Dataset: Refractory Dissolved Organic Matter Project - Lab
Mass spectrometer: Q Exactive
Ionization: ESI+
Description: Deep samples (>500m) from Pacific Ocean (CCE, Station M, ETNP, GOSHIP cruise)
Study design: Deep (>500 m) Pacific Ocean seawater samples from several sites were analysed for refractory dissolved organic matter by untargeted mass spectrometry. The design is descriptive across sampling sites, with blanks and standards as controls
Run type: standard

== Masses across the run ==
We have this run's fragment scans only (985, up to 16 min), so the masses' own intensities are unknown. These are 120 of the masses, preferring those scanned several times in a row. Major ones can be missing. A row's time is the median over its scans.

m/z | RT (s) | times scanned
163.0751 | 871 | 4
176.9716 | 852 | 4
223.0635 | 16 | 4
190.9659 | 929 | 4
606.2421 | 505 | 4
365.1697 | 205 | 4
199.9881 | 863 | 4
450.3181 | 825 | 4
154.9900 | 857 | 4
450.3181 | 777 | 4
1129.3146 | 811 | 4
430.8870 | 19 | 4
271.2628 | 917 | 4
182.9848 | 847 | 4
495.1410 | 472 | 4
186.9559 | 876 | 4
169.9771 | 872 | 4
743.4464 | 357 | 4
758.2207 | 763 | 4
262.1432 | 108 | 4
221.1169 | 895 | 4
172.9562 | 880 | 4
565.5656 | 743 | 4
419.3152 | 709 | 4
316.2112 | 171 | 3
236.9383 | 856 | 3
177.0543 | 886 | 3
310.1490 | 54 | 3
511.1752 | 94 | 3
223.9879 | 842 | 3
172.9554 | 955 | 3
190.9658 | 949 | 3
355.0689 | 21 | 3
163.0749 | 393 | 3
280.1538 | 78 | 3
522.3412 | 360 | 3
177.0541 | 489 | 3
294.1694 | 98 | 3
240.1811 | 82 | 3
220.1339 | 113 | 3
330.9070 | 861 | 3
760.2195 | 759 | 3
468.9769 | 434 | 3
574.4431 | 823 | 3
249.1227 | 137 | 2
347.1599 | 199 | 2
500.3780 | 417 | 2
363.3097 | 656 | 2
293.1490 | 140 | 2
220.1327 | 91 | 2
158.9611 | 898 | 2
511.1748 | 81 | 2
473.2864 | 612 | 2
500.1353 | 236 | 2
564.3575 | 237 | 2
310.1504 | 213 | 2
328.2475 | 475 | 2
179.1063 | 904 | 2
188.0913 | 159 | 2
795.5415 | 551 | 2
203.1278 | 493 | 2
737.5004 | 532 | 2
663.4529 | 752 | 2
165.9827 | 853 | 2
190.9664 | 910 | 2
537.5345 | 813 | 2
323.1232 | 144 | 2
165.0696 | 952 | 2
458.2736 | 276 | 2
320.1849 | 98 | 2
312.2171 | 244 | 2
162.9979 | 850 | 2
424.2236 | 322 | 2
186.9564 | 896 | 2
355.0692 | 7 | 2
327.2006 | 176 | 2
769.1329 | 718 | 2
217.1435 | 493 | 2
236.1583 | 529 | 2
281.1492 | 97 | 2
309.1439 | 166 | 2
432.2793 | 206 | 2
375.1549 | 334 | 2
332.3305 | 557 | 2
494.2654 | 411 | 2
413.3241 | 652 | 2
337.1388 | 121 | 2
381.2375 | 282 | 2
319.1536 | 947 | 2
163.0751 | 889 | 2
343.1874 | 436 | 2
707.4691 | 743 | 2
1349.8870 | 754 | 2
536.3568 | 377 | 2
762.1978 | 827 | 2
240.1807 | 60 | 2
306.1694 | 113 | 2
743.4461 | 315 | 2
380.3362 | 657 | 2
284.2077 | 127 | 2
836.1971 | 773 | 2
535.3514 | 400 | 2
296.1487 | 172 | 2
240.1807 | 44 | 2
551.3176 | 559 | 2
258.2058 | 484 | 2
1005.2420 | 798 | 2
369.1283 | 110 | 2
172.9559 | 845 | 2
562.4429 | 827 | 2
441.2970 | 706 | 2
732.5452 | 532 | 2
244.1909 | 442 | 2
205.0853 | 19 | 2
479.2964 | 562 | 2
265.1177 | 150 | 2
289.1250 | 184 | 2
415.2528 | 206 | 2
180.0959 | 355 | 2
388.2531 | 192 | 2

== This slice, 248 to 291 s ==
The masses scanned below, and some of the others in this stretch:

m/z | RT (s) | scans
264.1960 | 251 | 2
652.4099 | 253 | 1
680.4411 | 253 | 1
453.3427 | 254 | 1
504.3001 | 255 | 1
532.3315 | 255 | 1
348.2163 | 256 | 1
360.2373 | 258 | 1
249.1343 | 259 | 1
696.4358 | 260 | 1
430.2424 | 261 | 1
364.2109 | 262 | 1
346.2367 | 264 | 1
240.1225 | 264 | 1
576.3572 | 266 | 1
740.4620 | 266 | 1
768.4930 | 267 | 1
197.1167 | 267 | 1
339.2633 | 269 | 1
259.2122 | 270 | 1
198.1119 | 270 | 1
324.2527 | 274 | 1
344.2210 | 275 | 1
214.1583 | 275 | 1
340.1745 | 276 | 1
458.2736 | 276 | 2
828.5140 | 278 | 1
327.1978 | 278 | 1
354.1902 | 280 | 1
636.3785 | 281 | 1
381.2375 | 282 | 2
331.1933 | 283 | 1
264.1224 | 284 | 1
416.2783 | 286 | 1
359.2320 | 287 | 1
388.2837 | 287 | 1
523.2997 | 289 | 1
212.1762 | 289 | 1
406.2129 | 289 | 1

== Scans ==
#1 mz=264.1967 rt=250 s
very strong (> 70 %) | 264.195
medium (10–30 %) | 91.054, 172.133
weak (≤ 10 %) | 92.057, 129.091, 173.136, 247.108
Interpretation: By mass alone: 172.133 C9H18NO2+, 129.091 C7H13O2+, 91.054 C7H7+. Often a marker: 91.054 (benzyl or tropylium); isomers are possible.

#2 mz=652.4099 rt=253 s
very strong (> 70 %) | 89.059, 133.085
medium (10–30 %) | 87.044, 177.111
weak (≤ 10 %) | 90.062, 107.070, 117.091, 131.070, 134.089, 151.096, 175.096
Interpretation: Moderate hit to HO-PEG14-OH, OCCOCCOCCOCCOCCOCCOCCOCCOCCOCCOCCOCCOCCOCCO; C28H58O15 as [M+NH4]+. The formula is firmer than the structure.
Peak formulas, by exact mass:
- 87.044 = C4H7O2+
- 89.059 = C4H9O2+
- 117.091 = C6H13O2+
- 131.070 = C6H11O3+
- 133.085 = C6H13O3+
- 175.096 = C8H15O4+
- 177.111 = C8H17O4+

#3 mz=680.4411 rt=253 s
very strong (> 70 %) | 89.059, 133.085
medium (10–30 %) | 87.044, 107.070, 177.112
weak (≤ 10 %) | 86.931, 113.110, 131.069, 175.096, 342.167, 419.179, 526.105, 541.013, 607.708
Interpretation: Likely formula C30H62O15 ([M+NH4]+, ion C30H66NO15+). Estimated probability 0.85. Likely class: Organooxygen compounds.
Chance of each structure for C30H62O15 [M+NH4]+:
- 43% CCOCCOCCOCCOCCOCCOCCOCCOCCOCCOCCOCCOCCOCCOCCO
- 17% OCCOCCOCCOCCOCCOCCOCCCCOCCOCCOCCOCCOCCOCCOCCO
- 40% something else
Peak formulas, by exact mass:
- 87.044 = C4H7O2+
- 89.059 = C4H9O2+
- 107.070 = C4H11O3+
- 133.085 = C6H13O3+
- 177.112 = C8H17O4+

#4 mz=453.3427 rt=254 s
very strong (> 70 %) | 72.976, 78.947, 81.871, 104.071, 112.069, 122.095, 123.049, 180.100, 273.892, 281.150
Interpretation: The ion is C24H45N4O4+. A better scan would help confirm this.

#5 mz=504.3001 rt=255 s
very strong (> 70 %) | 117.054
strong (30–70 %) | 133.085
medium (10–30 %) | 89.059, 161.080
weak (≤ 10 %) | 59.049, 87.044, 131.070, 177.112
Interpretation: Likely COC(=O)COCCOCCOCCOCCOCCOCCOCCOCCOCCO (C21H42O12, [M+NH4]+). Estimated probability 0.79. Likely class: Carboxylic acids and derivatives.
Chance of each structure for C21H42O12 [M+NH4]+:
- 79% COC(=O)COCCOCCOCCOCCOCCOCCOCCOCCOCCO
- 21% something else
Peak formulas, by exact mass:
- 87.044 = C4H7O2+
- 89.059 = C4H9O2+ (*CCOCCO)
- 117.054 = C5H9O3+
- 133.085 = C6H13O3+ (*CCOCCOCCO)
- 161.080 = C7H13O4+
- 177.112 = C8H17O4+ (*CCOCCOCCOCCO)

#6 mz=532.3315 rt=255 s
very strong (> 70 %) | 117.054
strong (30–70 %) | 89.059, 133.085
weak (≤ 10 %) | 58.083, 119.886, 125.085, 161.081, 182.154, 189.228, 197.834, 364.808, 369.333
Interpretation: Likely formula C23H46O12 ([M+NH4]+, ion C23H50NO12+). Estimated probability 0.88.
Peak formulas, by exact mass:
- 89.059 = C4H9O2+
- 117.054 = C5H9O3+
- 133.085 = C6H13O3+
- 161.081 = C7H13O4+
- 182.154 = C11H20NO+

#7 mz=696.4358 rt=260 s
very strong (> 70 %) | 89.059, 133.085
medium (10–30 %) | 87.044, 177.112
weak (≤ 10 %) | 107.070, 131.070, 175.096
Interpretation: Likely HO-PEG15-OH, OCCOCCOCCOCCOCCOCCOCCOCCOCCOCCOCCOCCOCCOCCOCCO (C30H62O16, [M+NH4]+). Estimated probability 0.89.
Chance of each structure for C30H62O16 [M+NH4]+:
- 89% HO-PEG15-OH, OCCOCCOCCOCCOCCOCCOCCOCCOCCOCCOCCOCCOCCOCCOCCO
- 11% something else
Peak formulas, by exact mass:
- 87.044 = C4H7O2+
- 89.059 = C4H9O2+ (*CCOCCO)
- 107.070 = C4H11O3+ (*OCCOCCO)
- 131.070 = C6H11O3+
- 133.085 = C6H13O3+ (*CCOCCOCCO)
- 177.112 = C8H17O4+ (*CCOCCOCCOCCO)

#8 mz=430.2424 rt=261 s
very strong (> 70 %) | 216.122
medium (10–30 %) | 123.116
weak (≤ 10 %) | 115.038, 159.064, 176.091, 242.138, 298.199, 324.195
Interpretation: Likely COC(=O)CCC(=O)OCCN1C(C)(C)CC(OC(=O)CCC(=O)OC)CC1(C)C (C21H35NO8, [M+H]+). Estimated probability 0.76.
Chance of each structure for C21H35NO8 [M+H]+:
- 76% COC(=O)CCC(=O)OCCN1C(C)(C)CC(OC(=O)CCC(=O)OC)CC1(C)C
- 24% something else
Peak formulas, by exact mass:
- 115.038 = C5H7O3+ (*C(=O)CCC(=O)OC)
- 123.116 = C9H15+
- 159.064 = C7H11O4+ (*CCOC(=O)CCC(=O)OC)
- 176.091 = C7H14NO4+
- 216.122 = C10H18NO4+
- 242.138 = C12H20NO4+

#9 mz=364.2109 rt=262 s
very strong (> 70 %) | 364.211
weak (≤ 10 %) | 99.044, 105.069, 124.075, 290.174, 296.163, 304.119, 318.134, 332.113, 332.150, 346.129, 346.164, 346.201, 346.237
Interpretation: The ion is C20H30NO5+. Estimated probability 0.92.
Peak formulas, by exact mass:
- 99.044 = C5H7O2+
- 105.069 = C8H9+
- 124.075 = C7H10NO+
- 290.174 = C17H24NO3+ (C3H6O2 lost)
- 296.163 = C19H22NO2+
- 346.201 = C20H28NO4+ (H2O lost)
- 364.211 = C20H30NO5+ precursor

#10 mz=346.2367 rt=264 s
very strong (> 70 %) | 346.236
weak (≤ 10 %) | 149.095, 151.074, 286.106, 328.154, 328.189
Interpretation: Ion formula probably C21H32NO3+.

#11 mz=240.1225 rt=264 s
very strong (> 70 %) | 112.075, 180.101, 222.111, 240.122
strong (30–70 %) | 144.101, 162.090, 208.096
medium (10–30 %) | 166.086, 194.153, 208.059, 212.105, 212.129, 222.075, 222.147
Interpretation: Ion formula probably C12H18NO4+. Possibly formed in the source. Estimated probability 0.73.
Peak formulas, by exact mass:
- 112.075 = C6H10NO+
- 144.101 = C7H14NO2+ (C5H4O2 lost)
- 162.090 = C10H12NO+ (C2H6O3 lost)
- 166.086 = C9H12NO2+ (C3H6O2 lost)
- 180.101 = C10H14NO2+ (C2H4O2 lost)
- 208.096 = C11H14NO3+ (CH4O lost)
- 222.111 = C12H16NO3+ (H2O lost)
- 240.122 = C12H18NO4+ precursor

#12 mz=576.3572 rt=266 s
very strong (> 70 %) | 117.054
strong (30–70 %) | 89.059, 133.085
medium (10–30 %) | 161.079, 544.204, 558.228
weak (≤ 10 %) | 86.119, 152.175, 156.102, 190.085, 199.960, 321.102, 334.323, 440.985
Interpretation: Likely formula C25H50O13 ([M+NH4]+, ion C25H54NO13+). A better scan would help confirm this. Estimated probability 0.92.
Chance of each structure for C25H50O13 [M+NH4]+:
- 26% CCOCCOCCOCCOCCOCCOCCOCCOCCOCCOCCOCC(=O)OC
- 5% CCOC(=O)CCOCCOCCOCCOCCOCCOCCOCCOCCOCCOCCO
- 69% something else
Peak formulas, by exact mass:
- 89.059 = C4H9O2+
- 117.054 = C5H9O3+
- 133.085 = C6H13O3+
- 156.102 = C8H14NO2+
- 190.085 = C11H12NO2+
- 321.102 = C9H21O12+

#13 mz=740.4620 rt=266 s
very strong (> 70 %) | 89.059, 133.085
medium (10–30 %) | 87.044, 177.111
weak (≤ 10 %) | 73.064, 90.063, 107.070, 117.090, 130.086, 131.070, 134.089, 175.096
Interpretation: Likely HO-PEG16-OH, OCCOCCOCCOCCOCCOCCOCCOCCOCCOCCOCCOCCOCCOCCOCCOCCO (C32H66O17, [M+NH4]+). Estimated probability 0.84.
Chance of each structure for C32H66O17 [M+NH4]+:
- 84% HO-PEG16-OH, OCCOCCOCCOCCOCCOCCOCCOCCOCCOCCOCCOCCOCCOCCOCCOCCO
- 16% something else
Peak formulas, by exact mass:
- 87.044 = C4H7O2+
- 89.059 = C4H9O2+ (*CCOCCO)
- 107.070 = C4H11O3+ (*OCCOCCO)
- 131.070 = C6H11O3+
- 133.085 = C6H13O3+ (*CCOCCOCCO)
- 177.111 = C8H17O4+ (*CCOCCOCCOCCO)

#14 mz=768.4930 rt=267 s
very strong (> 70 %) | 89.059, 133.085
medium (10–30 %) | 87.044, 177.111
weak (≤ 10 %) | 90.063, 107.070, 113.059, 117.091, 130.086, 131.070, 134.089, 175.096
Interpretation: Likely formula C34H70O17 ([M+NH4]+, ion C34H74NO17+). Estimated probability 0.90.
Chance of each structure for C34H70O17 [M+NH4]+:
- 7% CCC(CO)(COCCOCCOCCOCCOCCOCCOCCO)COCCOCCOCCOCCOCCOCCOCCO (in silico)
- 4% CCC(COCCOCCOCCOCCO)(COCCOCCOCCOCCOCCO)COCCOCCOCCOCCOCCO (in silico)
- 89% something else
Peak formulas, by exact mass:
- 87.044 = C4H7O2+
- 89.059 = C4H9O2+
- 107.070 = C4H11O3+
- 131.070 = C6H11O3+
- 133.085 = C6H13O3+
- 177.111 = C8H17O4+

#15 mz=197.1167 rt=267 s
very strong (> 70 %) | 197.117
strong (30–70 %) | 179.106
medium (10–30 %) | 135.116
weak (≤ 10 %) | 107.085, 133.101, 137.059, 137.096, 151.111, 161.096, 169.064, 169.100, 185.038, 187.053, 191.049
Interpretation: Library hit: Loliolide; C11H16O3; [M+H]+; CC1(C)CC(O)CC2(C)OC(=O)C=C12. Isomers are not excluded.
Peak formulas, by exact mass:
- 107.085 = C8H11+ (C3H6O3 lost)
- 133.101 = C10H13+ (CH2O2 + H2O lost)
- 135.116 = C10H15+ (CH2O3 lost)
- 137.059 = C8H9O2+ (C3H8O lost)
- 137.096 = C9H13O+ (C2H4O2 lost)
- 151.111 = C10H15O+ (CH2O2 lost)
- 161.096 = C11H13O+ (2 H2O lost)
- 179.106 = C11H15O2+ (H2O lost)
- 197.117 = C11H17O3+ precursor

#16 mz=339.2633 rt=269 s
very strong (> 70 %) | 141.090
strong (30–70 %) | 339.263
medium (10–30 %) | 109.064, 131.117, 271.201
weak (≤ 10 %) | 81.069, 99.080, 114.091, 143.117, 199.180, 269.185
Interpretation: Likely formula C19H34N2O3 ([M+H]+, ion C19H35N2O3+). Estimated probability 0.85.
Peak formulas, by exact mass:
- 81.069 = C6H9+
- 99.080 = C6H11O+
- 109.064 = C7H9O+
- 114.091 = C6H12NO+
- 131.117 = C6H15N2O+
- 141.090 = C8H13O2+
- 199.180 = C11H23N2O+
- 271.201 = C14H27N2O3+ (C5H8 lost)
- 339.263 = C19H35N2O3+ precursor

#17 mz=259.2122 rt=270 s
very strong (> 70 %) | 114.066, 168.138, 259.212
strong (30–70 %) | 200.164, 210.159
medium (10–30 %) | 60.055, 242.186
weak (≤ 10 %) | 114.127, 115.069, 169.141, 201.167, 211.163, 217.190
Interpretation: Likely formula C12H26N4O2 ([M+H]+, ion C12H27N4O2+). Estimated probability 0.84.
Peak formulas, by exact mass:
- 114.066 = C4H8N3O+
- 114.127 = C7H16N+
- 168.138 = C10H18NO+ (C2H9N3O lost)
- 200.164 = C11H22NO2+ (CH5N3 lost)
- 210.159 = C11H20N3O+
- 242.186 = C12H24N3O2+ (NH3 lost)
- 259.212 = C12H27N4O2+ precursor

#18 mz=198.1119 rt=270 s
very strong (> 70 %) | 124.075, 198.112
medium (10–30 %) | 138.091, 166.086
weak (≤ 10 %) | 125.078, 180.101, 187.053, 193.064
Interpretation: Likely formula C10H15NO3 ([M+H]+, ion C10H16NO3+). Estimated probability 0.73.
Peak formulas, by exact mass:
- 124.075 = C7H10NO+ (C3H6O2 lost)
- 138.091 = C8H12NO+ (C2H4O2 lost)
- 166.086 = C9H12NO2+ (CH4O lost)
- 198.112 = C10H16NO3+ precursor

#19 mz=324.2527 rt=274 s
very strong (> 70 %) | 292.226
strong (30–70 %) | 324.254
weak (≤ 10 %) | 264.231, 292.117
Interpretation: Likely formula C19H33NO3 ([M+H]+, ion C19H34NO3+). Estimated probability 0.73.
Peak formulas, by exact mass:
- 264.231 = C17H30NO+ (C2H4O2 lost)
- 292.226 = C18H30NO2+ (CH4O lost)
- 324.254 = C19H34NO3+ precursor

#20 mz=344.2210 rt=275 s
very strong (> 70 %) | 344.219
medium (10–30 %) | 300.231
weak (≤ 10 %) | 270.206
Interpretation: The ion is C21H30NO3+. Estimated probability 0.99.
Peak formulas, by exact mass:
- 300.231 = C20H30NO+ (CO2 lost)
- 344.219 = C21H30NO3+ precursor

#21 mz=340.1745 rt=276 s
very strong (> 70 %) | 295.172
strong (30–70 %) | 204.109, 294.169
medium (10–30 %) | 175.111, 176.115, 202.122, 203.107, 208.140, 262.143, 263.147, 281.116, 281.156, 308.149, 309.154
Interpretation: The ion is C17H26NO6+. A better scan would help confirm this.

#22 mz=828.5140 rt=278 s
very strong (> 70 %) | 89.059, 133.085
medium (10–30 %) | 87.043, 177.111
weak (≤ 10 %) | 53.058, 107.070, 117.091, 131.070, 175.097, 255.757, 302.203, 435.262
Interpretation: Tentatively OCCOCCOCCOCCOCCOCCOCCOCCOCCOCCOCCOCCOCCOCCOCCOCCOCCOCCO (C36H74O19, [M+NH4]+). Estimated probability 0.70. Likely class: Organooxygen compounds.
Chance of each structure for C36H74O19 [M+NH4]+:
- 70% OCCOCCOCCOCCOCCOCCOCCOCCOCCOCCOCCOCCOCCOCCOCCOCCOCCOCCO
- 30% something else
Peak formulas, by exact mass:
- 87.043 = C4H7O2+
- 89.059 = C4H9O2+
- 107.070 = C4H11O3+
- 131.070 = C6H11O3+
- 133.085 = C6H13O3+
- 177.111 = C8H17O4+

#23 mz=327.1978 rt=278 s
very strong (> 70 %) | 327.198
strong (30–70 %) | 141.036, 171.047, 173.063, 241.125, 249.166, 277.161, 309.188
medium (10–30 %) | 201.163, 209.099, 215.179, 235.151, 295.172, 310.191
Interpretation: The ion is C18H31O3S+. Estimated probability 0.97.
Peak formulas, by exact mass:
- 141.036 = C7H9OS+
- 171.047 = C8H11O2S+
- 173.063 = C8H13O2S+
- 201.163 = C15H21+
- 209.099 = C12H17OS+
- 215.179 = C16H23+
- 235.151 = C15H23S+ (C3H8O3 lost)
- 241.125 = C13H21O2S+ (C5H10O lost)
- 249.166 = C16H25S+ (C2H6O3 lost)
- 277.161 = C17H25OS+
- 295.172 = C17H27O2S+ (CH4O lost)
- 309.188 = C18H29O2S+ (H2O lost)
- 327.198 = C18H31O3S+ precursor

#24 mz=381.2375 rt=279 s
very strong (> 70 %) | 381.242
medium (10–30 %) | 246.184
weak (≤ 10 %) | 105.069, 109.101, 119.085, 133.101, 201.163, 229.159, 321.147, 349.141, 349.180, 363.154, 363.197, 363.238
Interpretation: By mass alone: 133.101 C10H13+, 119.085 C9H11+, 109.101 C8H13+, 105.069 C8H9+.

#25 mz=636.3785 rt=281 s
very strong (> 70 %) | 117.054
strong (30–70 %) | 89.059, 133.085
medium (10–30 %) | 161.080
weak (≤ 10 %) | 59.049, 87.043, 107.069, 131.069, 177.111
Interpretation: Likely COC(=O)COCCOCCOCCOCCOCCOCCOCCOCCOCCOCCOCCOCCO (C27H54O15, [M+NH4]+). Estimated probability 0.73. Likely class: Carboxylic acids and derivatives.
Chance of each structure for C27H54O15 [M+NH4]+:
- 73% COC(=O)COCCOCCOCCOCCOCCOCCOCCOCCOCCOCCOCCOCCO
- 6% O=C(O)CCOCCOCCOCCOCCOCCOCCOCCOCCOCCOCCOCCOCCO
- 21% something else
Peak formulas, by exact mass:
- 59.049 = C3H7O+
- 87.043 = C4H7O2+
- 89.059 = C4H9O2+ (*CCOCCO)
- 117.054 = C5H9O3+
- 133.085 = C6H13O3+ (*CCOCCOCCO)
- 161.080 = C7H13O4+
- 177.111 = C8H17O4+ (*CCOCCOCCOCCO)

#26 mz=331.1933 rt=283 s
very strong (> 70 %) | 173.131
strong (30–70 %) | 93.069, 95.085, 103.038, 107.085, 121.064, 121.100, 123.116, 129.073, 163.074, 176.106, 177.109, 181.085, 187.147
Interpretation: By mass alone: 173.131 C13H17+, 123.116 C9H15+, 121.100 C9H13+, 121.064 C8H9O+, 107.085 C8H11+, 103.038 C4H7O3+, 95.085 C7H11+, 93.069 C7H9+.

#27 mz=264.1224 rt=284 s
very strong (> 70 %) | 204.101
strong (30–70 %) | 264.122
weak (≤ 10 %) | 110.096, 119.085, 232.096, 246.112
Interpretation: The ion is C14H18NO4+. Estimated probability 1.00.
Peak formulas, by exact mass:
- 204.101 = C12H14NO2+ (C2H4O2 lost)
- 264.122 = C14H18NO4+ precursor

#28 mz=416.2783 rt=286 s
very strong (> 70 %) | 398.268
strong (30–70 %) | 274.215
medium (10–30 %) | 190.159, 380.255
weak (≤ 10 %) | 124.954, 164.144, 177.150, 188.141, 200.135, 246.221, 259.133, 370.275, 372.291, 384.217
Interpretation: Likely formula C25H37NO4 ([M+H]+, ion C25H38NO4+). Estimated probability 0.89.
Chance of each structure for C25H37NO4 [M+H]+:
- 7% Cytochrysin B, CC1=CC2C=C(C)C(C)C3C(CC(C)C)NC(=O)C23OC(=O)C=CC(O)CC(C)C1
- 5% Phomacin C, CC1=CC2C=C(C)C(C)C3C(CC(C)C)NC(=O)C23C(=O)C=CC(O)CC(CO)C1
- 88% something else
Peak formulas, by exact mass:
- 164.144 = C11H18N+
- 190.159 = C13H20N+
- 246.221 = C17H28N+
- 259.133 = C16H19O3+
- 274.215 = C18H28NO+
- 398.268 = C25H36NO3+ (H2O lost)

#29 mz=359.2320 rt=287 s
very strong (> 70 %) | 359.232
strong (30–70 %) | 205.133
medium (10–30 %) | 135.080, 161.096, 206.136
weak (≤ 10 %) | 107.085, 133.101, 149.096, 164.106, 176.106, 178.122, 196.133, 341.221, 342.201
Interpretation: The ion is C21H31N2O3+. Estimated probability 0.93.
Peak formulas, by exact mass:
- 107.085 = C8H11+
- 133.101 = C10H13+
- 135.080 = C9H11O+
- 149.096 = C10H13O+
- 161.096 = C11H13O+
- 164.106 = C10H14NO+
- 176.106 = C11H14NO+
- 178.122 = C11H16NO+
- 196.133 = C11H18NO2+
- 205.133 = C12H17N2O+
- 341.221 = C21H29N2O2+ (H2O lost)
- 359.232 = C21H31N2O3+ precursor

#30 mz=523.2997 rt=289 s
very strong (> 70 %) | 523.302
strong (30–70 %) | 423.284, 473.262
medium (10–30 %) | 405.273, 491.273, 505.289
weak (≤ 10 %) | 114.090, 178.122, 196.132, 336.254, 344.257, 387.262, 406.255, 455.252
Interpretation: Ion formula probably C27H43N2O8+. Estimated probability 0.65.
Peak formulas, by exact mass:
- 114.090 = C6H12NO+
- 178.122 = C11H16NO+
- 196.132 = C11H18NO2+
- 344.257 = C22H34NO2+
- 387.262 = C23H35N2O3+
- 405.273 = C23H37N2O4+
- 423.284 = C23H39N2O5+
- 455.252 = C26H35N2O5+
- 473.262 = C26H37N2O6+
- 491.273 = C26H39N2O7+ (CH4O lost)
- 505.289 = C27H41N2O7+ (H2O lost)
- 523.302 = C27H43N2O8+ precursor

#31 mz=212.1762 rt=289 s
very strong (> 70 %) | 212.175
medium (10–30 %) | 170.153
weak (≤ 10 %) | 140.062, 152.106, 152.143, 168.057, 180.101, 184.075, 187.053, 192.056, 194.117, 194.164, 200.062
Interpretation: Ion formula probably C11H22N3O+. Estimated probability 0.63.
Peak formulas, by exact mass:
- 152.143 = C10H18N+ (CH4N2O lost)
- 170.153 = C10H20NO+ (CH2N2 lost)
- 194.164 = C11H20N3+ (H2O lost)
- 212.175 = C11H22N3O+ precursor

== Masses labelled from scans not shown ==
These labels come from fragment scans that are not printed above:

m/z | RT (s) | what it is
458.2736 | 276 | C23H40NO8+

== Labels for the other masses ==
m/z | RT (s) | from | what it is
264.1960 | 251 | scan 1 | no label
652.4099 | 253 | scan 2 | tentatively HO-PEG14-OH or an isomer, C28H58O15 [M+NH4]+, usually a lab contaminant
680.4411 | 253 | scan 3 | probably C30H62O15 [M+NH4]+
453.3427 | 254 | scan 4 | probably C24H45N4O4+
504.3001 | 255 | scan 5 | likely COC(=O)COCCOCCOCCOCCOCCOCCOCCOCCOCCO, C21H42O12 [M+NH4]+, usually a lab contaminant
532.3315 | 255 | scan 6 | probably C23H46O12 [M+NH4]+
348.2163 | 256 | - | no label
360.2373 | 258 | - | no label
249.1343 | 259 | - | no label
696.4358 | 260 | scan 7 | likely HO-PEG15-OH, C30H62O16 [M+NH4]+, usually a lab contaminant
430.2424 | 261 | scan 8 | likely COC(=O)CCC(=O)OCCN1C(C)(C)CC(OC(=O)CCC(=O)OC)CC1(C)C, C21H35NO8 [M+H]+, usually a lab contaminant
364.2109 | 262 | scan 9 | C20H30NO5+
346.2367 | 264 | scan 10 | tentatively C21H32NO3+
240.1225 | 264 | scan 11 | tentatively C12H18NO4+
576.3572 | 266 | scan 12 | probably C25H50O13 [M+NH4]+
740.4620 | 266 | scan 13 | likely HO-PEG16-OH, C32H66O17 [M+NH4]+, usually a lab contaminant
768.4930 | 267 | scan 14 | probably C34H70O17 [M+NH4]+
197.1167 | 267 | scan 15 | putatively Loliolide, C11H16O3 [M+H]+
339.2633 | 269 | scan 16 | probably C19H34N2O3 [M+H]+
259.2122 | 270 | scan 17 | probably C12H26N4O2 [M+H]+
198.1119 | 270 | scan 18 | probably C10H15NO3 [M+H]+
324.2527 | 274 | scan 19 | probably C19H33NO3 [M+H]+
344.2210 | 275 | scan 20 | C21H30NO3+
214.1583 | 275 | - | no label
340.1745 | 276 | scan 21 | probably C17H26NO6+
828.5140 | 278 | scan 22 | tentatively OCCOCCOCCOCCOCCOCCOCCOCCOCCOCCOCCOCCOCCOCCOCCOCCOCCOCCO, C36H74O19 [M+NH4]+, usually a lab contaminant
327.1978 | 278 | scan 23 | C18H31O3S+
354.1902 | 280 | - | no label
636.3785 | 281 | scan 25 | likely COC(=O)COCCOCCOCCOCCOCCOCCOCCOCCOCCOCCOCCOCCO, C27H54O15 [M+NH4]+, usually a lab contaminant
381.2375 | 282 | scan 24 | no label
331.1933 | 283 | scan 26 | no label
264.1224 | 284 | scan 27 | C14H18NO4+
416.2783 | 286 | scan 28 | probably C25H37NO4 [M+H]+
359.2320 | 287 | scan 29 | C21H31N2O3+
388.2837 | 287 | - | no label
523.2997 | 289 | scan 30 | tentatively C27H43N2O8+
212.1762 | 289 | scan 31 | tentatively C11H22N3O+
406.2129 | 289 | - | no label